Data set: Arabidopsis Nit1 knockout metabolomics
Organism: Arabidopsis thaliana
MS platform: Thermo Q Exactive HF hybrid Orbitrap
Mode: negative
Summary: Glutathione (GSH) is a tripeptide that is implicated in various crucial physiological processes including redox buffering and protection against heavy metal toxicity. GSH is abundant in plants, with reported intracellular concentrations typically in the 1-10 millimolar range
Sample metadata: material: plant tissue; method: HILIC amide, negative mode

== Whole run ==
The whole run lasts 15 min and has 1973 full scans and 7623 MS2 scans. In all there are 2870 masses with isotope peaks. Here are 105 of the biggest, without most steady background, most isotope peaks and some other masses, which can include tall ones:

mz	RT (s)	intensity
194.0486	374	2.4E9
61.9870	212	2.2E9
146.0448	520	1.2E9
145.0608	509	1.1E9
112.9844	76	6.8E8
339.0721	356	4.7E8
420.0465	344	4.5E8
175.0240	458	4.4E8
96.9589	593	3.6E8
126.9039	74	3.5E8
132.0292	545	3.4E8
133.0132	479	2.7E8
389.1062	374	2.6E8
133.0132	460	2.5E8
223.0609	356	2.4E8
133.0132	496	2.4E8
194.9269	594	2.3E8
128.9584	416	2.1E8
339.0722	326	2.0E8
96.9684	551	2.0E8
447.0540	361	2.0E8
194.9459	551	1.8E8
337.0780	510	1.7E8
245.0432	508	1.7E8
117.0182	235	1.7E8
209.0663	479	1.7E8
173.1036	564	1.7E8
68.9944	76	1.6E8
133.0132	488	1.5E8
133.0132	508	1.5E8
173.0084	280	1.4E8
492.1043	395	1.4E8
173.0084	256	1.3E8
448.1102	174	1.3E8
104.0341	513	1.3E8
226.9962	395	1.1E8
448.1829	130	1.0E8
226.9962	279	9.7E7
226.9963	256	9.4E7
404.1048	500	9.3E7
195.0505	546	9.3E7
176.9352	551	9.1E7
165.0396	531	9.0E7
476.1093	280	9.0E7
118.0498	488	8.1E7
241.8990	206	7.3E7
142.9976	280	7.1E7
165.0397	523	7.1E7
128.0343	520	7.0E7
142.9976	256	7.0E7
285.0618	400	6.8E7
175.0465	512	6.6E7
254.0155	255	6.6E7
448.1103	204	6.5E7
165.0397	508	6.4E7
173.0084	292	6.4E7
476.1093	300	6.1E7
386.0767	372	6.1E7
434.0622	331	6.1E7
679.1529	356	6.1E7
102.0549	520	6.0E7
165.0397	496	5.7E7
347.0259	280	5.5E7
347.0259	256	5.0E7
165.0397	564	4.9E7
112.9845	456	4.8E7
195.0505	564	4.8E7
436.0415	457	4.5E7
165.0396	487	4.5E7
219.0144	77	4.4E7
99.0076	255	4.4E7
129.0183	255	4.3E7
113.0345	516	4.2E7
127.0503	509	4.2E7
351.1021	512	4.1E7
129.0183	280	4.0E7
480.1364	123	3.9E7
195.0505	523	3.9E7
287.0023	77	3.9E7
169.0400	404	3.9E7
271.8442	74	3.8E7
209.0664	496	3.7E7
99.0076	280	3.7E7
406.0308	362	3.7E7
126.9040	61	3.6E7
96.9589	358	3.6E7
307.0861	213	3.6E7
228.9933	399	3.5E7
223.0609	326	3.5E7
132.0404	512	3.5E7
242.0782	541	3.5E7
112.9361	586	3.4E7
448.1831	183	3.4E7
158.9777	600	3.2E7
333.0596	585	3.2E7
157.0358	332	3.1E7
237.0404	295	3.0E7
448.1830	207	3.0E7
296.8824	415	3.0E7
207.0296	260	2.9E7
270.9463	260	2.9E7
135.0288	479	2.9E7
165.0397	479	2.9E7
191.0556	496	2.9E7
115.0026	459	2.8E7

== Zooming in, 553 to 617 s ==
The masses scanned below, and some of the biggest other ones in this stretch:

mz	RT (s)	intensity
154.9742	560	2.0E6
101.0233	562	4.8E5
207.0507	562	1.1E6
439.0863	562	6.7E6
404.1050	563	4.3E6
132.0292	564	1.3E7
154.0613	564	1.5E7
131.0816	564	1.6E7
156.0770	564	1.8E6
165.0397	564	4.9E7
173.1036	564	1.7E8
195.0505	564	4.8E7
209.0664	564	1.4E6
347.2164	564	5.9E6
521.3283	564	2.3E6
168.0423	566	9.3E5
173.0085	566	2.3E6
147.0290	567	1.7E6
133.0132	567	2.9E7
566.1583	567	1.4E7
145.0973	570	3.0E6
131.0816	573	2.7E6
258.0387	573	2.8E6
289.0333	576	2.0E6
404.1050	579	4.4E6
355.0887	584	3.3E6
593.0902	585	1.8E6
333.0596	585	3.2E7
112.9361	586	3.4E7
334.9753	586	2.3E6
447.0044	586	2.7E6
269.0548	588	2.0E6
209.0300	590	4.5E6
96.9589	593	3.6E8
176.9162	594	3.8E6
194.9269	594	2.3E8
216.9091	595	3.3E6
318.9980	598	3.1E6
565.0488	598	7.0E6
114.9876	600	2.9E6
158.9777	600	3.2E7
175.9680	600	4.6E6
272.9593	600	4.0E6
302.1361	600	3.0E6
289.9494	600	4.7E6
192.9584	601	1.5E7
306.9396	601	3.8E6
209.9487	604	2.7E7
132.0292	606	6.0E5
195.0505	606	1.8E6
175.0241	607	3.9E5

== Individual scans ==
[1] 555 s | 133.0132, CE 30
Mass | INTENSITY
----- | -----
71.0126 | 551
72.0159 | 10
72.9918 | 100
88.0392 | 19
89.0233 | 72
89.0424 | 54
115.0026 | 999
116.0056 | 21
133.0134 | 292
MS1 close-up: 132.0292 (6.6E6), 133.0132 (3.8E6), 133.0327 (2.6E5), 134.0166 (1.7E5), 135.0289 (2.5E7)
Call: Composition C4H5O5-; not identified further. Confidence 0.92.
Peak formulas, by exact mass: m/z 71.0126 C3H3O2-; m/z 72.9918 C2HO3-; m/z 89.0233 C3H5O3-; m/z 115.0026 C4H3O4-; m/z 133.0134 precursor

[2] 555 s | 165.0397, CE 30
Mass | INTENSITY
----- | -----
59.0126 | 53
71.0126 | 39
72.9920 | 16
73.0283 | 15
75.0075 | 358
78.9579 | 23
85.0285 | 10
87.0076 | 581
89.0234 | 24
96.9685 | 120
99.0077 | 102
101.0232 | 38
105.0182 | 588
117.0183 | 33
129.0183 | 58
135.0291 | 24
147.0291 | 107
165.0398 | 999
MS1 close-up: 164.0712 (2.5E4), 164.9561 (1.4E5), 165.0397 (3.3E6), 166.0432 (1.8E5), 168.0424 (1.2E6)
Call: Composition C5H9O6-; not identified further. Confidence 1.00. Class: Organooxygen compounds.
Peak formulas, by exact mass: m/z 59.0126 C2H3O2-; m/z 71.0126 C3H3O2-; m/z 75.0075 C2H3O3-; m/z 87.0076 C3H3O3-; m/z 89.0234 C3H5O3-; m/z 99.0077 C4H3O3-; m/z 101.0232 C4H5O3-; m/z 105.0182 C3H5O4-; m/z 117.0183 C4H5O4-; m/z 129.0183 C5H5O4-; m/z 135.0291 C4H7O5-; m/z 147.0291 C5H7O5-; m/z 165.0398 precursor

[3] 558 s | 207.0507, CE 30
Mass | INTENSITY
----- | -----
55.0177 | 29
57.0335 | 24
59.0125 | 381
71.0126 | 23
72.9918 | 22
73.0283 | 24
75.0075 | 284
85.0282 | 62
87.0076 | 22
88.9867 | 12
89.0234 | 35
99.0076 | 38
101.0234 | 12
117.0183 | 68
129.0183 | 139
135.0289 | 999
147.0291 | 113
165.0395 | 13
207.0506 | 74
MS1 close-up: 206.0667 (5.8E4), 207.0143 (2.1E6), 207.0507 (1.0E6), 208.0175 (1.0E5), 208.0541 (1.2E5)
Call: Composition C7H11O7-; not identified further. Confidence 1.00.
Peak formulas, by exact mass: m/z 59.0125 C2H3O2-; m/z 75.0075 C2H3O3-; m/z 85.0282 C4H5O2-; m/z 117.0183 C4H5O4-; m/z 129.0183 C5H5O4-; m/z 135.0289 C4H7O5-; m/z 147.0291 C5H7O5-; m/z 207.0506 precursor

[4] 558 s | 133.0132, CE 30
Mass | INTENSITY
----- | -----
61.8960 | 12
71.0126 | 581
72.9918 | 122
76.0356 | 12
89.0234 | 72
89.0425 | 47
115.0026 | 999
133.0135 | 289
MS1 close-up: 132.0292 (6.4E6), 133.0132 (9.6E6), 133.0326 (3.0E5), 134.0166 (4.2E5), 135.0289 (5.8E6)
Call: Composition C4H5O5-; not identified further. Confidence 0.92.
Peak formulas, by exact mass: m/z 71.0126 C3H3O2-; m/z 72.9918 C2HO3-; m/z 89.0234 C3H5O3-; m/z 115.0026 C4H3O4-; m/z 133.0135 precursor

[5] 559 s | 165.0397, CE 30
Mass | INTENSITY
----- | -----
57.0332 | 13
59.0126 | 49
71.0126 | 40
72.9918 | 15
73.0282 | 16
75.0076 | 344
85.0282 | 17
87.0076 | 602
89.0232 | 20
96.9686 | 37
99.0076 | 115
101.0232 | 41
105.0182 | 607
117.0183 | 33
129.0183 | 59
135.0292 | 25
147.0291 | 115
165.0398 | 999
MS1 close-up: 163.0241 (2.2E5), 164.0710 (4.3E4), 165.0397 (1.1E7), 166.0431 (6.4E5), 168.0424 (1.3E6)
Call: Composition C5H9O6-; not identified further. Confidence 1.00.
Peak formulas, by exact mass: m/z 59.0126 C2H3O2-; m/z 71.0126 C3H3O2-; m/z 75.0076 C2H3O3-; m/z 87.0076 C3H3O3-; m/z 99.0076 C4H3O3-; m/z 101.0232 C4H5O3-; m/z 105.0182 C3H5O4-; m/z 117.0183 C4H5O4-; m/z 129.0183 C5H5O4-; m/z 135.0292 C4H7O5-; m/z 147.0291 C5H7O5-; m/z 165.0398 precursor

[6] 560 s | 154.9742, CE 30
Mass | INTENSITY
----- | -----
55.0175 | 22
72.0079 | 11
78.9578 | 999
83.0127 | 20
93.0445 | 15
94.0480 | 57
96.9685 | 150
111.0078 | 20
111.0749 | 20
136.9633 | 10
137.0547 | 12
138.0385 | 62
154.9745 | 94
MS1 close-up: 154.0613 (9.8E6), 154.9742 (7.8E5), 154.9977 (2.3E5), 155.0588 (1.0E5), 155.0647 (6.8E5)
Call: Likely 2-Phosphoglycolic Acid, O=C(O)COP(=O)(O)O (C2H5O6P, [M-H]-). Confidence 0.77. The spectrum may be mixed.
Possible structures for C2H5O6P [M-H]- (probability): 2-Phosphoglycolic Acid, O=C(O)COP(=O)(O)O, p=0.77; other, p=0.23
Peak formulas, by exact mass: m/z 78.9578 O3P- metaphosphate; m/z 96.9685 H2O4P- dihydrogen phosphate; m/z 154.9745 precursor

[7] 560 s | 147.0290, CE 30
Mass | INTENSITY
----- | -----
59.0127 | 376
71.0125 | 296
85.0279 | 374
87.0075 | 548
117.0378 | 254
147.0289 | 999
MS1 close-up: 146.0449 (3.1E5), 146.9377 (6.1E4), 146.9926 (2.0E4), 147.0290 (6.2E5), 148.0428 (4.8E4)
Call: Composition C5H7O5-; not identified further. Confidence 0.92.
Peak formulas, by exact mass: m/z 59.0127 C2H3O2-; m/z 71.0125 C3H3O2-; m/z 85.0279 C4H5O2-; m/z 87.0075 C3H3O3-; m/z 147.0289 precursor

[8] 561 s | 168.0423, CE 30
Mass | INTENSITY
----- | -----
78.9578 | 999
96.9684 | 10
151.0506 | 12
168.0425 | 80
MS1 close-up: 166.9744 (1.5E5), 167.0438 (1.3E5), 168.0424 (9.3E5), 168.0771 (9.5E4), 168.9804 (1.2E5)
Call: C4H11NO4P-; most likely C4H12NO4P as [M-H]-. No structure assigned. Confidence 0.93.
Possible structures for C4H12NO4P [M-H]- (probability): Demanyl phosphate, CN(C)CCOP(=O)(O)O, p=0.11; 3-aminobutan-2-yl dihydrogen phosphate, CC(N)C(C)OP(=O)(O)O, p=0.05; other, p=0.84
Peak formulas, by exact mass: m/z 78.9578 O3P-; m/z 168.0425 precursor

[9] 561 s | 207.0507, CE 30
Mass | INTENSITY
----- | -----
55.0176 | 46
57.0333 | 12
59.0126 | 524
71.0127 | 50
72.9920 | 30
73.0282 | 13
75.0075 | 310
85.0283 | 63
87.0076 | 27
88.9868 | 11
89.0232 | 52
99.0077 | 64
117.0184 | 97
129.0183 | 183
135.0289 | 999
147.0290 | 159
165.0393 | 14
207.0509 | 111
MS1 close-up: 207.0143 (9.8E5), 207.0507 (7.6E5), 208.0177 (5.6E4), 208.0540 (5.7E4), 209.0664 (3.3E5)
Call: Composition C7H11O7-; not identified further. Confidence 1.00.
Peak formulas, by exact mass: m/z 55.0176 C3H3O-; m/z 59.0126 C2H3O2-; m/z 71.0127 C3H3O2-; m/z 75.0075 C2H3O3-; m/z 85.0283 C4H5O2-; m/z 89.0232 C3H5O3-; m/z 99.0077 C4H3O3-; m/z 117.0184 C4H5O4-; m/z 129.0183 C5H5O4-; m/z 135.0289 C4H7O5-; m/z 147.0290 C5H7O5-; m/z 207.0509 precursor

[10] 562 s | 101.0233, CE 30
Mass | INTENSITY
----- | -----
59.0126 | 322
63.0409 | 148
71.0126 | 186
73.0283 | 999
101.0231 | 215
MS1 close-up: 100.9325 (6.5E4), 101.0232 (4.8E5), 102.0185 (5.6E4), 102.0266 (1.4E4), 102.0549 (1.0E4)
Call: Composition C4H5O3-; not identified further. Confidence 0.91.
Peak formulas, by exact mass: m/z 59.0126 C2H3O2-; m/z 71.0126 C3H3O2-; m/z 73.0283 C3H5O2-; m/z 101.0231 precursor

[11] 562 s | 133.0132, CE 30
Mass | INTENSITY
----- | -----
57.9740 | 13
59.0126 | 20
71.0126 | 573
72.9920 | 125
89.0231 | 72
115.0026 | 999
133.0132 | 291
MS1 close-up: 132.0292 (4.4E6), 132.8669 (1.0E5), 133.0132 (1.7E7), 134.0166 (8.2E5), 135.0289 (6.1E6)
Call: Composition C4H5O5-; not identified further. Confidence 0.92.
Peak formulas, by exact mass: m/z 71.0126 C3H3O2-; m/z 72.9920 C2HO3-; m/z 89.0231 C3H5O3-; m/z 115.0026 C4H3O4-; m/z 133.0132 precursor

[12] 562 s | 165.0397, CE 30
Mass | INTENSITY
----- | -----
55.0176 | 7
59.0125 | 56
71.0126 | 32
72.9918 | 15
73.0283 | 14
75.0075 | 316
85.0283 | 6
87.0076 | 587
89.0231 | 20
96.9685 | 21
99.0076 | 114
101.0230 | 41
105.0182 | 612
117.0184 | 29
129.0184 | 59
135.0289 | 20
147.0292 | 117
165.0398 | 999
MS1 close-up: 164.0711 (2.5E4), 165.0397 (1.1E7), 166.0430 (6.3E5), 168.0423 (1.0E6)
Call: Composition C5H9O6-; not identified further. Confidence 1.00.
Peak formulas, by exact mass: m/z 59.0125 C2H3O2-; m/z 71.0126 C3H3O2-; m/z 75.0075 C2H3O3-; m/z 87.0076 C3H3O3-; m/z 99.0076 C4H3O3-; m/z 101.0230 C4H5O3-; m/z 105.0182 C3H5O4-; m/z 117.0184 C4H5O4-; m/z 129.0184 C5H5O4-; m/z 147.0292 C5H7O5-; m/z 165.0398 precursor

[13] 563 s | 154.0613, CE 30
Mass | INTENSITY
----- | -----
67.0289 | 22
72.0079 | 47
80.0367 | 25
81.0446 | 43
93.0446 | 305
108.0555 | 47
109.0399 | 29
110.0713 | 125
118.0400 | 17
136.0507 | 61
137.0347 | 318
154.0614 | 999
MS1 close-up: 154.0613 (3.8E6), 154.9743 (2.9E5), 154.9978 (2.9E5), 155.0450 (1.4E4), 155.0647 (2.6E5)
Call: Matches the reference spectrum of histidine. Formula C6H9N3O2, ion [M-H]-, structure NC(Cc1c[nH]cn1)C(=O)O.
Peak formulas, by exact mass: m/z 67.0289 C3H3N2-; m/z 72.0079 C2H2NO2-; m/z 81.0446 C4H5N2- (piece *Cc1c[nH]cn1); m/z 93.0446 C5H5N2-; m/z 108.0555 C5H6N3-; m/z 109.0399 C5H5N2O-; m/z 110.0713 C5H8N3-; m/z 118.0400 C6H4N3-; m/z 136.0507 C6H6N3O-; m/z 137.0347 C6H5N2O2-; m/z 154.0614 precursor

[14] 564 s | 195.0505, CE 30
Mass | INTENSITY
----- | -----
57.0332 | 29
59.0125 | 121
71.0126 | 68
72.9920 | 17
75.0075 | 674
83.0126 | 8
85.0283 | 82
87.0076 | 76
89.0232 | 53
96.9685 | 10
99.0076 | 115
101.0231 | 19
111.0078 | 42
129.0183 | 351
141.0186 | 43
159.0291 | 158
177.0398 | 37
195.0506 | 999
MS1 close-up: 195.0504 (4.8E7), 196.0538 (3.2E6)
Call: Formula C6H12O7, ion [M-H]-. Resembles Gluconic acid (O=C(O)C(O)C(O)C(O)C(O)CO) but not peak for peak; possibly an isomer.
Peak formulas, by exact mass: m/z 57.0332 C3H5O-; m/z 59.0125 C2H3O2-; m/z 71.0126 C3H3O2-; m/z 72.9920 C2HO3-; m/z 75.0075 C2H3O3-; m/z 85.0283 C4H5O2-; m/z 87.0076 C3H3O3-; m/z 89.0232 C3H5O3-; m/z 99.0076 C4H3O3-; m/z 101.0231 C4H5O3-; m/z 111.0078 C5H3O3-; m/z 129.0183 C5H5O4-; m/z 141.0186 C6H5O4-; m/z 159.0291 C6H7O5-; m/z 177.0398 C6H9O6-; m/z 195.0506 precursor

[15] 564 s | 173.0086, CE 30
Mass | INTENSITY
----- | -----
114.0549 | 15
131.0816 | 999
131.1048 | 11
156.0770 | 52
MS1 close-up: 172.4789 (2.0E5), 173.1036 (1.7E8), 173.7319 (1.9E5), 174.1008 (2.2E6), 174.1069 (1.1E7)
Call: Composition C6H5O6-; not identified further. A better scan would help confirm this. Some main peaks are unassigned, so the spectrum may be mixed. The spectrum may be mixed.

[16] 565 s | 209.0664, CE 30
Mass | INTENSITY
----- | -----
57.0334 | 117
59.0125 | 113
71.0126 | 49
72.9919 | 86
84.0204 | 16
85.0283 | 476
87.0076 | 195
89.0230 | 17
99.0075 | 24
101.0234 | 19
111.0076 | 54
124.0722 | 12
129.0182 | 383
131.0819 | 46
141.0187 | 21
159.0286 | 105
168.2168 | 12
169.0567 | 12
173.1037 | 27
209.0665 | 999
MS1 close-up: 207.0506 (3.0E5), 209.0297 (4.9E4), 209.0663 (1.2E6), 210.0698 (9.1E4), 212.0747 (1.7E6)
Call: Composition C7H13O7-; not identified further. Confidence 1.00.
Peak formulas, by exact mass: m/z 57.0334 C3H5O-; m/z 59.0125 C2H3O2-; m/z 71.0126 C3H3O2-; m/z 72.9919 C2HO3-; m/z 85.0283 C4H5O2-; m/z 87.0076 C3H3O3-; m/z 99.0075 C4H3O3-; m/z 101.0234 C4H5O3-; m/z 111.0076 C5H3O3-; m/z 129.0182 C5H5O4-; m/z 141.0187 C6H5O4-; m/z 159.0286 C6H7O5-; m/z 209.0665 precursor

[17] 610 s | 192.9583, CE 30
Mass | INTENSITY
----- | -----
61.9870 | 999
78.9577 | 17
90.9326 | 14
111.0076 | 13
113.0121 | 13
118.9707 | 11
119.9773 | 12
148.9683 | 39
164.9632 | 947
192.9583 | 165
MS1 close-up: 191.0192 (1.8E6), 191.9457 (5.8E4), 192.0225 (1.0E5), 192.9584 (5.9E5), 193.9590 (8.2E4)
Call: Likely inorganic or metal-containing ion. A better scan would help confirm this. Confidence 0.78.

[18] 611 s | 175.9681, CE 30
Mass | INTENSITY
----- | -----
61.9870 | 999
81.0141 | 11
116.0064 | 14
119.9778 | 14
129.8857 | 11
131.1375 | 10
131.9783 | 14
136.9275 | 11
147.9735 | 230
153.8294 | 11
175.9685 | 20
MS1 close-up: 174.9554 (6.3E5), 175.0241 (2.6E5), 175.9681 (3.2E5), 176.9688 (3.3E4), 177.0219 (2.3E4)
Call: Likely inorganic or metal-containing ion. Confidence 0.80.

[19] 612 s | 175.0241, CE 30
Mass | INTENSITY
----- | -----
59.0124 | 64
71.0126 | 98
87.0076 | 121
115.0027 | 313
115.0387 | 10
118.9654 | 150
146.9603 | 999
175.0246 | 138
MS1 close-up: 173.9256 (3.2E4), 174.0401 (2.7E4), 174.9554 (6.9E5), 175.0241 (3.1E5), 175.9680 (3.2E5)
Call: Composition C6H7O6-; not identified further. Some main peaks are unassigned, so the spectrum may be mixed. The spectrum may be mixed.

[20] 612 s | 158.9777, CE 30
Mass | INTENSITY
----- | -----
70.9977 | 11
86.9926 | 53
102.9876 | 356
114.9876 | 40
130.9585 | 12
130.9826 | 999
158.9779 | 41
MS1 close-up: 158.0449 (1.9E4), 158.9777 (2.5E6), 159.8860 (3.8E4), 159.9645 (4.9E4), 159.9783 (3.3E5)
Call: Probably not a sample metabolite as such: magnesium adduct ion, MgC3H3O6-. Confidence 0.86.

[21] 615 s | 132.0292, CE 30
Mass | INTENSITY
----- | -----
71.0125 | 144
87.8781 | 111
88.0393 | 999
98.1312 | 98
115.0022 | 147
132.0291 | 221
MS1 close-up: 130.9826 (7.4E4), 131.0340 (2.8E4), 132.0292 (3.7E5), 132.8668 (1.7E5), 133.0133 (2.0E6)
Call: Tentatively Aspartic acid, NC(CC(=O)O)C(=O)O (C4H7NO4, [M-H]-). Confidence 0.54.
Possible structures for C4H7NO4 [M-H]- (probability): Aspartic acid, NC(CC(=O)O)C(=O)O, p=0.54; other, p=0.46
Peak formulas, by exact mass: m/z 71.0125 C3H3O2-; m/z 88.0393 C3H6NO2-; m/z 115.0022 C4H3O4-; m/z 132.0291 precursor

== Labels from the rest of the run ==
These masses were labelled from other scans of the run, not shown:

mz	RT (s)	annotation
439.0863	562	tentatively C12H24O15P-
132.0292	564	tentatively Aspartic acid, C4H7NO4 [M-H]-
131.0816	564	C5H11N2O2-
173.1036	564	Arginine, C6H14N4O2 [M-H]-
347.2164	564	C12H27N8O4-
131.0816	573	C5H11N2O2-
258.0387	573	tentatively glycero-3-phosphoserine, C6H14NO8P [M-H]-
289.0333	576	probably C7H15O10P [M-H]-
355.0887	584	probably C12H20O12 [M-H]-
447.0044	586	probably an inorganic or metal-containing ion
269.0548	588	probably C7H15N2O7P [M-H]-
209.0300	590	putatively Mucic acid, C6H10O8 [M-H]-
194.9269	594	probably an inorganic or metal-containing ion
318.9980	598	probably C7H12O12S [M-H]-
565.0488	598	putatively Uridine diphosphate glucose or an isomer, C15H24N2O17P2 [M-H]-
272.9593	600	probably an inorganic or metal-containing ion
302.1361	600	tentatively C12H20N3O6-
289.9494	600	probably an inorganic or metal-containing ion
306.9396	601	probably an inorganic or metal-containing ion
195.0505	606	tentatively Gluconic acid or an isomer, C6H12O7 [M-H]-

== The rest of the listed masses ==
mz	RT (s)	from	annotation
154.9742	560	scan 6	likely 2-Phosphoglycolic Acid, C2H5O6P [M-H]- (the spectrum may be mixed)
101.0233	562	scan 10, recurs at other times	C4H5O3- (perhaps background, or a peak's tail)
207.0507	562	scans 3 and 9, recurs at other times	C7H11O7- (perhaps background, or a peak's tail)
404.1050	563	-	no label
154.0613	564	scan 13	putatively histidine, C6H9N3O2 [M-H]-
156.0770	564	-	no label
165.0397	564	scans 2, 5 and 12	C5H9O6-
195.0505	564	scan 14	tentatively Gluconic acid or an isomer, C6H12O7 [M-H]-
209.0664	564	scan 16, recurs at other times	C7H13O7- (perhaps background, or a peak's tail)
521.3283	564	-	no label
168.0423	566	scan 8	probably C4H12NO4P [M-H]-
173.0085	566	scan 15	probably C6H5O6- (the spectrum may be mixed)
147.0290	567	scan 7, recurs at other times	C5H7O5- (perhaps background, or a peak's tail)
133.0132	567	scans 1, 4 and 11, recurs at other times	C4H5O5- (perhaps background, or a peak's tail)
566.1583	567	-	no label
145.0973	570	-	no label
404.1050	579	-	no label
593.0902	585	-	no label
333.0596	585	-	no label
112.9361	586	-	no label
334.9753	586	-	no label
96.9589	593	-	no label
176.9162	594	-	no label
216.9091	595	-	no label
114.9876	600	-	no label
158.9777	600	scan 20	probably a magnesium adduct ion
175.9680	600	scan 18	probably an inorganic or metal-containing ion
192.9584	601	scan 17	probably an inorganic or metal-containing ion
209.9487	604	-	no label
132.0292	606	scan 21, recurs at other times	tentatively Aspartic acid, C4H7NO4 [M-H]- (perhaps background, or a peak's tail)
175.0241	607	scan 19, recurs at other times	probably C6H7O6- (the spectrum may be mixed) (perhaps background, or a peak's tail)